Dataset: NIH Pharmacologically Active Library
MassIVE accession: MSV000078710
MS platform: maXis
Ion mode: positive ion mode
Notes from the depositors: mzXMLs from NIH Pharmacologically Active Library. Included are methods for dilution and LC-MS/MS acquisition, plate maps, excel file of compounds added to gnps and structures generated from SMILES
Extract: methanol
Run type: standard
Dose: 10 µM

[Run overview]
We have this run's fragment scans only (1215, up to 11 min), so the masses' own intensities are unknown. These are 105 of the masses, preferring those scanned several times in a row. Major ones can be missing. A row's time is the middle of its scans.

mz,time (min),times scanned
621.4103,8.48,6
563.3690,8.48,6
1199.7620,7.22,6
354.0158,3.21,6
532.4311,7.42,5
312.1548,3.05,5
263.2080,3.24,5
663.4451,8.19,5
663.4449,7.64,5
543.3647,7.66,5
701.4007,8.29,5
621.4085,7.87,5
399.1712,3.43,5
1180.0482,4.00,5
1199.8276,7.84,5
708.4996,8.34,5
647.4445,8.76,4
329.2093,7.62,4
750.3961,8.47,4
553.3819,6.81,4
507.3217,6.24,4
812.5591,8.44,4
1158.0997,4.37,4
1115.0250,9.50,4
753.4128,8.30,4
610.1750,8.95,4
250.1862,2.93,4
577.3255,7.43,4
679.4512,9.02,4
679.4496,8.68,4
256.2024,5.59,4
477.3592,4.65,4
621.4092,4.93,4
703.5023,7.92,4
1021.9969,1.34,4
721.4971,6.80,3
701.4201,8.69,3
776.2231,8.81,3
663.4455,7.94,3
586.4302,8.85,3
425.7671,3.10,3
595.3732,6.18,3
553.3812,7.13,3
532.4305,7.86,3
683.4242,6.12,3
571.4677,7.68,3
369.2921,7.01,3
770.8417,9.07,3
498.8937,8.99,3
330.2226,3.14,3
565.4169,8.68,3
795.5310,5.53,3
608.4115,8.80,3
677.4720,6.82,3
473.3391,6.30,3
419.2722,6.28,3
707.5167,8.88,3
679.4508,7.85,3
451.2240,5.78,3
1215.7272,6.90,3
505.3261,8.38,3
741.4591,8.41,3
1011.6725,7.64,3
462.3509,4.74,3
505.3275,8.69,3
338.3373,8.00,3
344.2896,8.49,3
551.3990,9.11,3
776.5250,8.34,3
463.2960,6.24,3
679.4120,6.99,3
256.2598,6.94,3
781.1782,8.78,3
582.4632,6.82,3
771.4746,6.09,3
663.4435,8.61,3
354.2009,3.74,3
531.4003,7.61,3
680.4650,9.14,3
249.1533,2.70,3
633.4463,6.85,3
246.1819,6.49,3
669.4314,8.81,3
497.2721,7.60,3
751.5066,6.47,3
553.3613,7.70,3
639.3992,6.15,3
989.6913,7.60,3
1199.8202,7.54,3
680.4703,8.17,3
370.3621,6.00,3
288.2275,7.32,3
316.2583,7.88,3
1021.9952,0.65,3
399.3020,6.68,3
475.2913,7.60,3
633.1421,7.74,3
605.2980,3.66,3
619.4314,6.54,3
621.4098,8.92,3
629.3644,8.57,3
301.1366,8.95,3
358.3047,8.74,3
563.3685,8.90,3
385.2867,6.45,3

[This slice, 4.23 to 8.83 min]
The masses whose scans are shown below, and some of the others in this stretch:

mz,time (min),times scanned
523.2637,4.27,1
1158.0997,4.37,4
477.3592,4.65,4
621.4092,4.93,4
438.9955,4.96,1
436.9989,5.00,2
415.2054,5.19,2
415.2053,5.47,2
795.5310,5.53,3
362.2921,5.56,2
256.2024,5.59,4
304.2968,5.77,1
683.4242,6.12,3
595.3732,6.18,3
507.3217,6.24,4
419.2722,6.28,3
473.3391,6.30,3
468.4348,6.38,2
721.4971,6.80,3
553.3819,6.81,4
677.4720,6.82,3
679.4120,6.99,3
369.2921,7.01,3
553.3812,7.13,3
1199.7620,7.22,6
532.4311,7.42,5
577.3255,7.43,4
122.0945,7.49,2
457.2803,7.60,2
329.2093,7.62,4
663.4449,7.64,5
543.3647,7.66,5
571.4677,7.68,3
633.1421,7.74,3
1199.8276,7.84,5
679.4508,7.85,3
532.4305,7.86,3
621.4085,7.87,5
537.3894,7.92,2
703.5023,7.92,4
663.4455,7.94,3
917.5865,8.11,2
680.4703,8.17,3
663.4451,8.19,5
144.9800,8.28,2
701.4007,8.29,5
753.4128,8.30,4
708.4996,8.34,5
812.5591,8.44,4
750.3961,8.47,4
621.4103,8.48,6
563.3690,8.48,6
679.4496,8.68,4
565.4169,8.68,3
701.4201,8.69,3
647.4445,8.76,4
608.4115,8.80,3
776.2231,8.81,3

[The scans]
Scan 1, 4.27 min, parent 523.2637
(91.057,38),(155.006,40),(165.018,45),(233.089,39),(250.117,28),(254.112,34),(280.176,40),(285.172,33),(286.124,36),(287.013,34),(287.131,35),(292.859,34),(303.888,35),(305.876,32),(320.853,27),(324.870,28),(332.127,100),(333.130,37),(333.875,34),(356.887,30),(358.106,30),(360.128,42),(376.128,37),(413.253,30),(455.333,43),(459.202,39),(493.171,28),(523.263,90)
Tentatively COc1cc2nc(N3CCN(C(=O)OCc4ccccc4)C(C(=O)NC(C)(C)C)C3)nc(N)c2cc1OC (C27H34N6O5, [M+H]+). A better scan would help confirm this. Confidence 0.54.
Ranked candidates for C27H34N6O5 [M+H]+: COc1cc2nc(N3CCN(C(=O)OCc4ccccc4)C(C(=O)NC(C)(C)C)C3)nc(N)c2cc1OC: 0.54 | COc1cc2nc(N3CCN(C(=O)OCc4ccccc4)CC3C(=O)NC(C)(C)C)nc(N)c2cc1OC: 0.11 | none of these: 0.35

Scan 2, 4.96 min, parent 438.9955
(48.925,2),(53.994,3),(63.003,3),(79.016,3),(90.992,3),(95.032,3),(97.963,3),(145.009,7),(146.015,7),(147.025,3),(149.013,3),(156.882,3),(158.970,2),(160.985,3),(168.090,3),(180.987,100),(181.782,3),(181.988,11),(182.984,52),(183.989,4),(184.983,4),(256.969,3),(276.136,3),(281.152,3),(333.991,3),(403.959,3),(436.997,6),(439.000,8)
Reads as inorganic or metal-containing ion. Confidence 0.80.

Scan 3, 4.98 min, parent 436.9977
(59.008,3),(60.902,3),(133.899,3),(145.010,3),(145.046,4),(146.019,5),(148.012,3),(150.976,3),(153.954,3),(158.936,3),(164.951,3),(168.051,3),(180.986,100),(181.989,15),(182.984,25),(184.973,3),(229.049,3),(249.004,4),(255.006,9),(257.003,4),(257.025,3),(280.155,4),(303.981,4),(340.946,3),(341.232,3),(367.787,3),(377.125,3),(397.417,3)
Reads as inorganic or metal-containing ion. Confidence 0.80.

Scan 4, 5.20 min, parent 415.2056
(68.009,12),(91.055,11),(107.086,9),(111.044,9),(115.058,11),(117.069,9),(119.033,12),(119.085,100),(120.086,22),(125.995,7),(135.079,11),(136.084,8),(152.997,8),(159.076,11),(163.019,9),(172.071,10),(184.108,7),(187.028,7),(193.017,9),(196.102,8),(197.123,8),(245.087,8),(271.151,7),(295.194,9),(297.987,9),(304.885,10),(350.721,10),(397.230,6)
Tentative composition C22H32NaO6+. Confidence 0.61.

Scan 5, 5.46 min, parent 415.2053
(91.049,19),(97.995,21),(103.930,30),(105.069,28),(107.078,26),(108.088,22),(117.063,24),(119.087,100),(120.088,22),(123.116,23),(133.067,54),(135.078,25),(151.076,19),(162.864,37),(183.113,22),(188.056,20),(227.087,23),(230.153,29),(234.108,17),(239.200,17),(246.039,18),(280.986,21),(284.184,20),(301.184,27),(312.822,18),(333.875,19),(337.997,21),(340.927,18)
Tentative composition C26H27N2O3+. A better scan would help confirm this. Some main peaks are unassigned, so the spectrum may be mixed.

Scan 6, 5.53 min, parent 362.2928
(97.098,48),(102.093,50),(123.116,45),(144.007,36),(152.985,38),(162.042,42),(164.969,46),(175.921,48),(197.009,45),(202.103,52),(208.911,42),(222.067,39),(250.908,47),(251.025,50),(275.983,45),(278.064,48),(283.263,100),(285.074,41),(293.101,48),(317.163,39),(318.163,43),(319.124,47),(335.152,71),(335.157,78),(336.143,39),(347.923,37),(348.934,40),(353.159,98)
Tentative composition C19H40NO5+. A better scan would help confirm this. Some main peaks are unassigned, so the spectrum may be mixed.

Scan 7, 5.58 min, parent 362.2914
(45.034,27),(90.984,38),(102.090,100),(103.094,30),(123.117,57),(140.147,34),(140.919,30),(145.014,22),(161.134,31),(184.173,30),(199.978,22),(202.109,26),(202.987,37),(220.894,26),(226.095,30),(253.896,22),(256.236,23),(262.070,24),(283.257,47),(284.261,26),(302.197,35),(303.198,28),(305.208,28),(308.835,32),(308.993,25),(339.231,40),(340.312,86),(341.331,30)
Tentative composition C19H40NO5+. A better scan would help confirm this. Some main peaks are unassigned, so the spectrum may be mixed.

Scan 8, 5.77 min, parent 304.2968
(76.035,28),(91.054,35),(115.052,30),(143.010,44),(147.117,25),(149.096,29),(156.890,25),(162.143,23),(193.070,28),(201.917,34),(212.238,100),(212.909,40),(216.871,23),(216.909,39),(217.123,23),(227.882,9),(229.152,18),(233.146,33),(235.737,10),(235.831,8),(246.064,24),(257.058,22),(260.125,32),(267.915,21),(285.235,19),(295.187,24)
Assigned ions: 212.238 C14H30N+, 147.117 C11H15+, 91.054 C7H7+. Tentatively Benzododecinium, CCCCCCCCCCCC[N+](C)(C)Cc1ccccc1 or a related isomer (C21H38N, [M]+). Some main peaks are unassigned, so the spectrum may be mixed.

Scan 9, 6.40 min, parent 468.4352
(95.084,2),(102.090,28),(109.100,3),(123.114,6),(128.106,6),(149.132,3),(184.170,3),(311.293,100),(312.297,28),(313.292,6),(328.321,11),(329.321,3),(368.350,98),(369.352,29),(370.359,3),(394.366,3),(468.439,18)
Assigned ions: 368.350 C23H46NO2+, 328.321 C20H42NO2+, 311.293 C20H39O2+, 128.106 C7H14NO+, 102.090 C5H12NO+. Tentatively CCCCCCCCCCCCCCCCCC(=O)OCCN1C(C)(C)CC(O)CC1(C)C or a related isomer (C29H57NO3, [M+H]+). Confidence 0.62. Likely class: Fatty Acyls.

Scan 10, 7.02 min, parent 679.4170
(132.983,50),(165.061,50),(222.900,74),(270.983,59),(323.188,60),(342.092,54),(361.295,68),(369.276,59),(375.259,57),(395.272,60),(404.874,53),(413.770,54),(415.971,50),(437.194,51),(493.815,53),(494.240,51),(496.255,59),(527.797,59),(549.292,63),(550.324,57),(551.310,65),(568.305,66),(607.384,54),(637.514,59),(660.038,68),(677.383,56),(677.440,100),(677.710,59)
Tentative composition C39H60NaO8+. Another ion of the same compound would help confirm this. Some main peaks are unassigned, so the spectrum may be mixed.

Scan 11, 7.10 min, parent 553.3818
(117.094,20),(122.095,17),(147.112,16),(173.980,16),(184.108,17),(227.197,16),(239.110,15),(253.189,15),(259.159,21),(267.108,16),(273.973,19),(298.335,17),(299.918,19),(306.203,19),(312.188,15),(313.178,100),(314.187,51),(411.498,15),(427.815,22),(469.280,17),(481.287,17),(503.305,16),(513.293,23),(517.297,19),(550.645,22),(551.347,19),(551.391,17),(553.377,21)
Tentative composition C33H54NaO5+. A better scan would help confirm this. Some main peaks are unassigned, so the spectrum may be mixed.

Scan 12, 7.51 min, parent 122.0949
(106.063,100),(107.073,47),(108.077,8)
Tentatively N,N-Dimethylaniline, CN(C)c1ccccc1 (C8H11N, [M+H]+). Confidence 0.59. Likely class: Pyridines and derivatives.
Ranked candidates for C8H11N [M+H]+: N,N-Dimethylaniline, CN(C)c1ccccc1: 0.59 | 2,4,6-Trimethylpyridine, Cc1cc(C)nc(C)c1: 0.05 | none of these: 0.36

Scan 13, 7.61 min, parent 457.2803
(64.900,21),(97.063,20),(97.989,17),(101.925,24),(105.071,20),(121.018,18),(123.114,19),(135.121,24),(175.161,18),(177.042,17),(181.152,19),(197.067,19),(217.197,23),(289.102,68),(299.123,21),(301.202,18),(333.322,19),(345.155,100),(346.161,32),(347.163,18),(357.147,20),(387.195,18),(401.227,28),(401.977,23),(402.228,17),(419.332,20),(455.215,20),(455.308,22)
Assigned product ions: 345.155 C16H25O8+, 217.197 C16H25+. Tentative composition C24H41O8+. Some main peaks are unassigned, so the spectrum may be mixed.

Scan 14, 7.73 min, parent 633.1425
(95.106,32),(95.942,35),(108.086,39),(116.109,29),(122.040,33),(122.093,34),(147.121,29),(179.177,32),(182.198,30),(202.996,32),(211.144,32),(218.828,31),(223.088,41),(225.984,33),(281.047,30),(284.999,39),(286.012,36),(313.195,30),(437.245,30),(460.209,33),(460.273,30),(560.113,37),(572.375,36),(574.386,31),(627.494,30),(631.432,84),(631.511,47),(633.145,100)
Tentative composition C27H30NaO16+. Another ion of the same compound would help confirm this.

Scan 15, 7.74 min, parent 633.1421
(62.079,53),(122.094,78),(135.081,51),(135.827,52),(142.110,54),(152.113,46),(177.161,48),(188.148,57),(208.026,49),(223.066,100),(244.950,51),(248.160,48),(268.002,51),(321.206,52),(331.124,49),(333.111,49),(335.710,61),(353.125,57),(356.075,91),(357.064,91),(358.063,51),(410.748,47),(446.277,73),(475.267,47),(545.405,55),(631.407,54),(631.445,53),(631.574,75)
Tentative composition C27H30NaO16+. Another ion of the same compound would help confirm this.

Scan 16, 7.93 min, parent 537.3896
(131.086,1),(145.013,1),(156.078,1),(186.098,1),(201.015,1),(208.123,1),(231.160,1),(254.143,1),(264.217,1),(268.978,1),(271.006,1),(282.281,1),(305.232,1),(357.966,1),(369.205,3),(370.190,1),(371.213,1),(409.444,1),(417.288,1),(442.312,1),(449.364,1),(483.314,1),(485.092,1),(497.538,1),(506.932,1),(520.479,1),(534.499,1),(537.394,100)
Tentative composition C30H53N2O6+. Confidence 0.58.
Ranked candidates for C30H52N2O6 [M+H]+: 1,2-didodecoxy-4,5-dinitrobenzene, CCCCCCCCCCCCOc1cc([N+](=O)[O-])c([N+](=O)[O-])cc1OCCCCCCCCCCCC: 0.43 | none of these: 0.57

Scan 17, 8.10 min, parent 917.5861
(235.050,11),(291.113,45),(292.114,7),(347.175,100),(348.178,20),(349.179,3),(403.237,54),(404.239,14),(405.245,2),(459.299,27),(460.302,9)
Tentative composition C56H87O6P2+. Confidence 0.60.

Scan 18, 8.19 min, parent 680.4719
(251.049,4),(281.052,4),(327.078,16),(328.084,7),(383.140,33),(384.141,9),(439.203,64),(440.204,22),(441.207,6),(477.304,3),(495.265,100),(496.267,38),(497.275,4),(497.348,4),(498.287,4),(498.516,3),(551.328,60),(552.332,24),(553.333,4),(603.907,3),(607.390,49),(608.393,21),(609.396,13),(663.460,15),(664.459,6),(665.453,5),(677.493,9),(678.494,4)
Assigned ions: 607.390 C38H56O4P+, 551.328 C34H48O4P+, 495.265 C30H40O4P+, 439.203 C26H32O4P+. Likely Tris(2,4-di-tert-butylphenyl)phosphate, CC(C)(C)c1ccc(OP(=O)(Oc2ccc(C(C)(C)C)cc2C(C)(C)C)Oc2ccc(C(C)(C)C)cc2C(C)(C)C)c(C(C)(C)C)c1 (C42H63O4P, [M+NH4]+). Confidence 0.83. Likely class: Organic phosphoric acids and derivatives.
Ranked candidates for C42H63O4P [M+NH4]+: Tris(2,4-di-tert-butylphenyl)phosphate, CC(C)(C)c1ccc(OP(=O)(Oc2ccc(C(C)(C)C)cc2C(C)(C)C)Oc2ccc(C(C)(C)C)cc2C(C)(C)C)c(C(C)(C)C)c1: 0.83 | none of these: 0.17

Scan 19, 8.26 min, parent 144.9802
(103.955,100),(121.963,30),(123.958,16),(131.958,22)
Reads as inorganic or metal-containing ion. A better scan would help confirm this. Confidence 0.75.

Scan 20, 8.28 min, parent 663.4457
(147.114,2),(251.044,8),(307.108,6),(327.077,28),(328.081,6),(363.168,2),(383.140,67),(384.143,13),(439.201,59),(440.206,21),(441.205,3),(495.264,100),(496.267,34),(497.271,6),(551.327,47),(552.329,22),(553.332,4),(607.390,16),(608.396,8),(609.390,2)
Comes out with scan 18, and together they fit one molecule, C42H63O4P, as [M+NH4]+ there and [M+H]+ here. Assigned product ions: 495.264 C30H40O4P+, 439.201 C26H32O4P+, 383.140 C22H24O4P+. Likely Tris(2,4-di-tert-butylphenyl)phosphate, CC(C)(C)c1ccc(OP(=O)(Oc2ccc(C(C)(C)C)cc2C(C)(C)C)Oc2ccc(C(C)(C)C)cc2C(C)(C)C)c(C(C)(C)C)c1 (C42H63O4P, [M+H]+). Confidence 0.83. Likely class: Organic phosphoric acids and derivatives.
Ranked candidates for C42H63O4P [M+H]+: Tris(2,4-di-tert-butylphenyl)phosphate, CC(C)(C)c1ccc(OP(=O)(Oc2ccc(C(C)(C)C)cc2C(C)(C)C)Oc2ccc(C(C)(C)C)cc2C(C)(C)C)c(C(C)(C)C)c1: 0.83 | none of these: 0.17

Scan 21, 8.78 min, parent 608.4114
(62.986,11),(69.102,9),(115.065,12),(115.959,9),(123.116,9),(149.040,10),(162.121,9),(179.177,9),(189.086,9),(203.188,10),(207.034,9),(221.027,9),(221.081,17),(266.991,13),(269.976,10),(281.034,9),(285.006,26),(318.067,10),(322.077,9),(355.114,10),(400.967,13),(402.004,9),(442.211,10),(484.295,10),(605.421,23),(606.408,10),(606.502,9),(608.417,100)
Reads as siloxane background ion. A better scan would help confirm this. Confidence 0.89.

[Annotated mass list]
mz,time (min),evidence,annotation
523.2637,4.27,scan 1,"tentatively COc1cc2nc(N3CCN(C(=O)OCc4ccccc4)C(C(=O)NC(C)(C)C)C3)nc(N)c2cc1OC, C27H34N6O5 [M+H]+"
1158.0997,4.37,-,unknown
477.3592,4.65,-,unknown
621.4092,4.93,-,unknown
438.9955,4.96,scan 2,probably an inorganic or metal-containing ion
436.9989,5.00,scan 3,probably an inorganic or metal-containing ion
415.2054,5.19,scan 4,tentatively C22H32NaO6+
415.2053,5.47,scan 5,tentatively C26H27N2O3+ (the spectrum may be mixed)
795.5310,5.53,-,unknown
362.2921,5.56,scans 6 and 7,tentatively C19H40NO5+ (the spectrum may be mixed)
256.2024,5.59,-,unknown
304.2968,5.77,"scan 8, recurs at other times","tentatively Benzododecinium or an isomer, C21H38N [M]+ (the spectrum may be mixed), usually a lab contaminant (perhaps background, or a peak's tail)"
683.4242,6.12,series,"likely an ethoxylated polymer, one of a series 44.026 Da apart in neutral mass"
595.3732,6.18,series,"likely an ethoxylated polymer, one of a series 44.026 Da apart in neutral mass"
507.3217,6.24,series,"likely an ethoxylated polymer, one of a series 44.026 Da apart in neutral mass"
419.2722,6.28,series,"likely an ethoxylated polymer, one of a series 44.026 Da apart in neutral mass"
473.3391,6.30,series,"likely an ethoxylated polymer, one of a series 44.026 Da apart in neutral mass"
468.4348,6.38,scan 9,"tentatively CCCCCCCCCCCCCCCCCC(=O)OCCN1C(C)(C)CC(O)CC1(C)C or an isomer, C29H57NO3 [M+H]+, usually a lab contaminant"
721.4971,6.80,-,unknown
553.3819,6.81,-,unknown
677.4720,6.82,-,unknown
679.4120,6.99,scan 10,tentatively C39H60NaO8+ (the spectrum may be mixed)
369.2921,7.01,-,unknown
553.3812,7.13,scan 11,tentatively C33H54NaO5+ (the spectrum may be mixed)
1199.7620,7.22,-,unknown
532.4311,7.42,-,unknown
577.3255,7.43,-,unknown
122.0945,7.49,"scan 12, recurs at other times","tentatively N,N-Dimethylaniline, C8H11N [M+H]+, usually a lab contaminant (perhaps background, or a peak's tail)"
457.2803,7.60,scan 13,tentatively C24H41O8+ (the spectrum may be mixed)
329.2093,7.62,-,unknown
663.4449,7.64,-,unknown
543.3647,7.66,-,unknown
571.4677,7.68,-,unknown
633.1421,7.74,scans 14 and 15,tentatively C27H30NaO16+
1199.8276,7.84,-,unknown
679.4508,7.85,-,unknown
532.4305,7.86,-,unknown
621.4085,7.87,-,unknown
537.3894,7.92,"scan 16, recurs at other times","tentatively C30H53N2O6+ (perhaps background, or a peak's tail)"
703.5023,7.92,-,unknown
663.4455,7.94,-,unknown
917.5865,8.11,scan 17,tentatively C56H87O6P2+
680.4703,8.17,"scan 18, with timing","probably [M+NH4]+ of the molecule that gives 663.4451 (likely Tris(2,4-di-tert-butylphenyl)phosphate), usually a lab contaminant"
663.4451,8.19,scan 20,"likely Tris(2,4-di-tert-butylphenyl)phosphate, C42H63O4P [M+H]+, usually a lab contaminant"
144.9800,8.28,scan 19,probably an inorganic or metal-containing ion
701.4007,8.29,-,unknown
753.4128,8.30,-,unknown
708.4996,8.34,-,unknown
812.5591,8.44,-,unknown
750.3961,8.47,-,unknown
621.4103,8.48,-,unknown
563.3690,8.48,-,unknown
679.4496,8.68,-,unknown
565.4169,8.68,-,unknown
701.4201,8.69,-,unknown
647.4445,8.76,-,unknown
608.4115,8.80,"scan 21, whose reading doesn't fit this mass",unknown
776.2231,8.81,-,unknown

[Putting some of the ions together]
- At 8.19 min, 2 masses probably come from one molecule, likely Tris(2,4-di-tert-butylphenyl)phosphate (C42H63O4P), usually a lab contaminant: 663.4451 [M+H]+ and 680.4703 [M+NH4]+.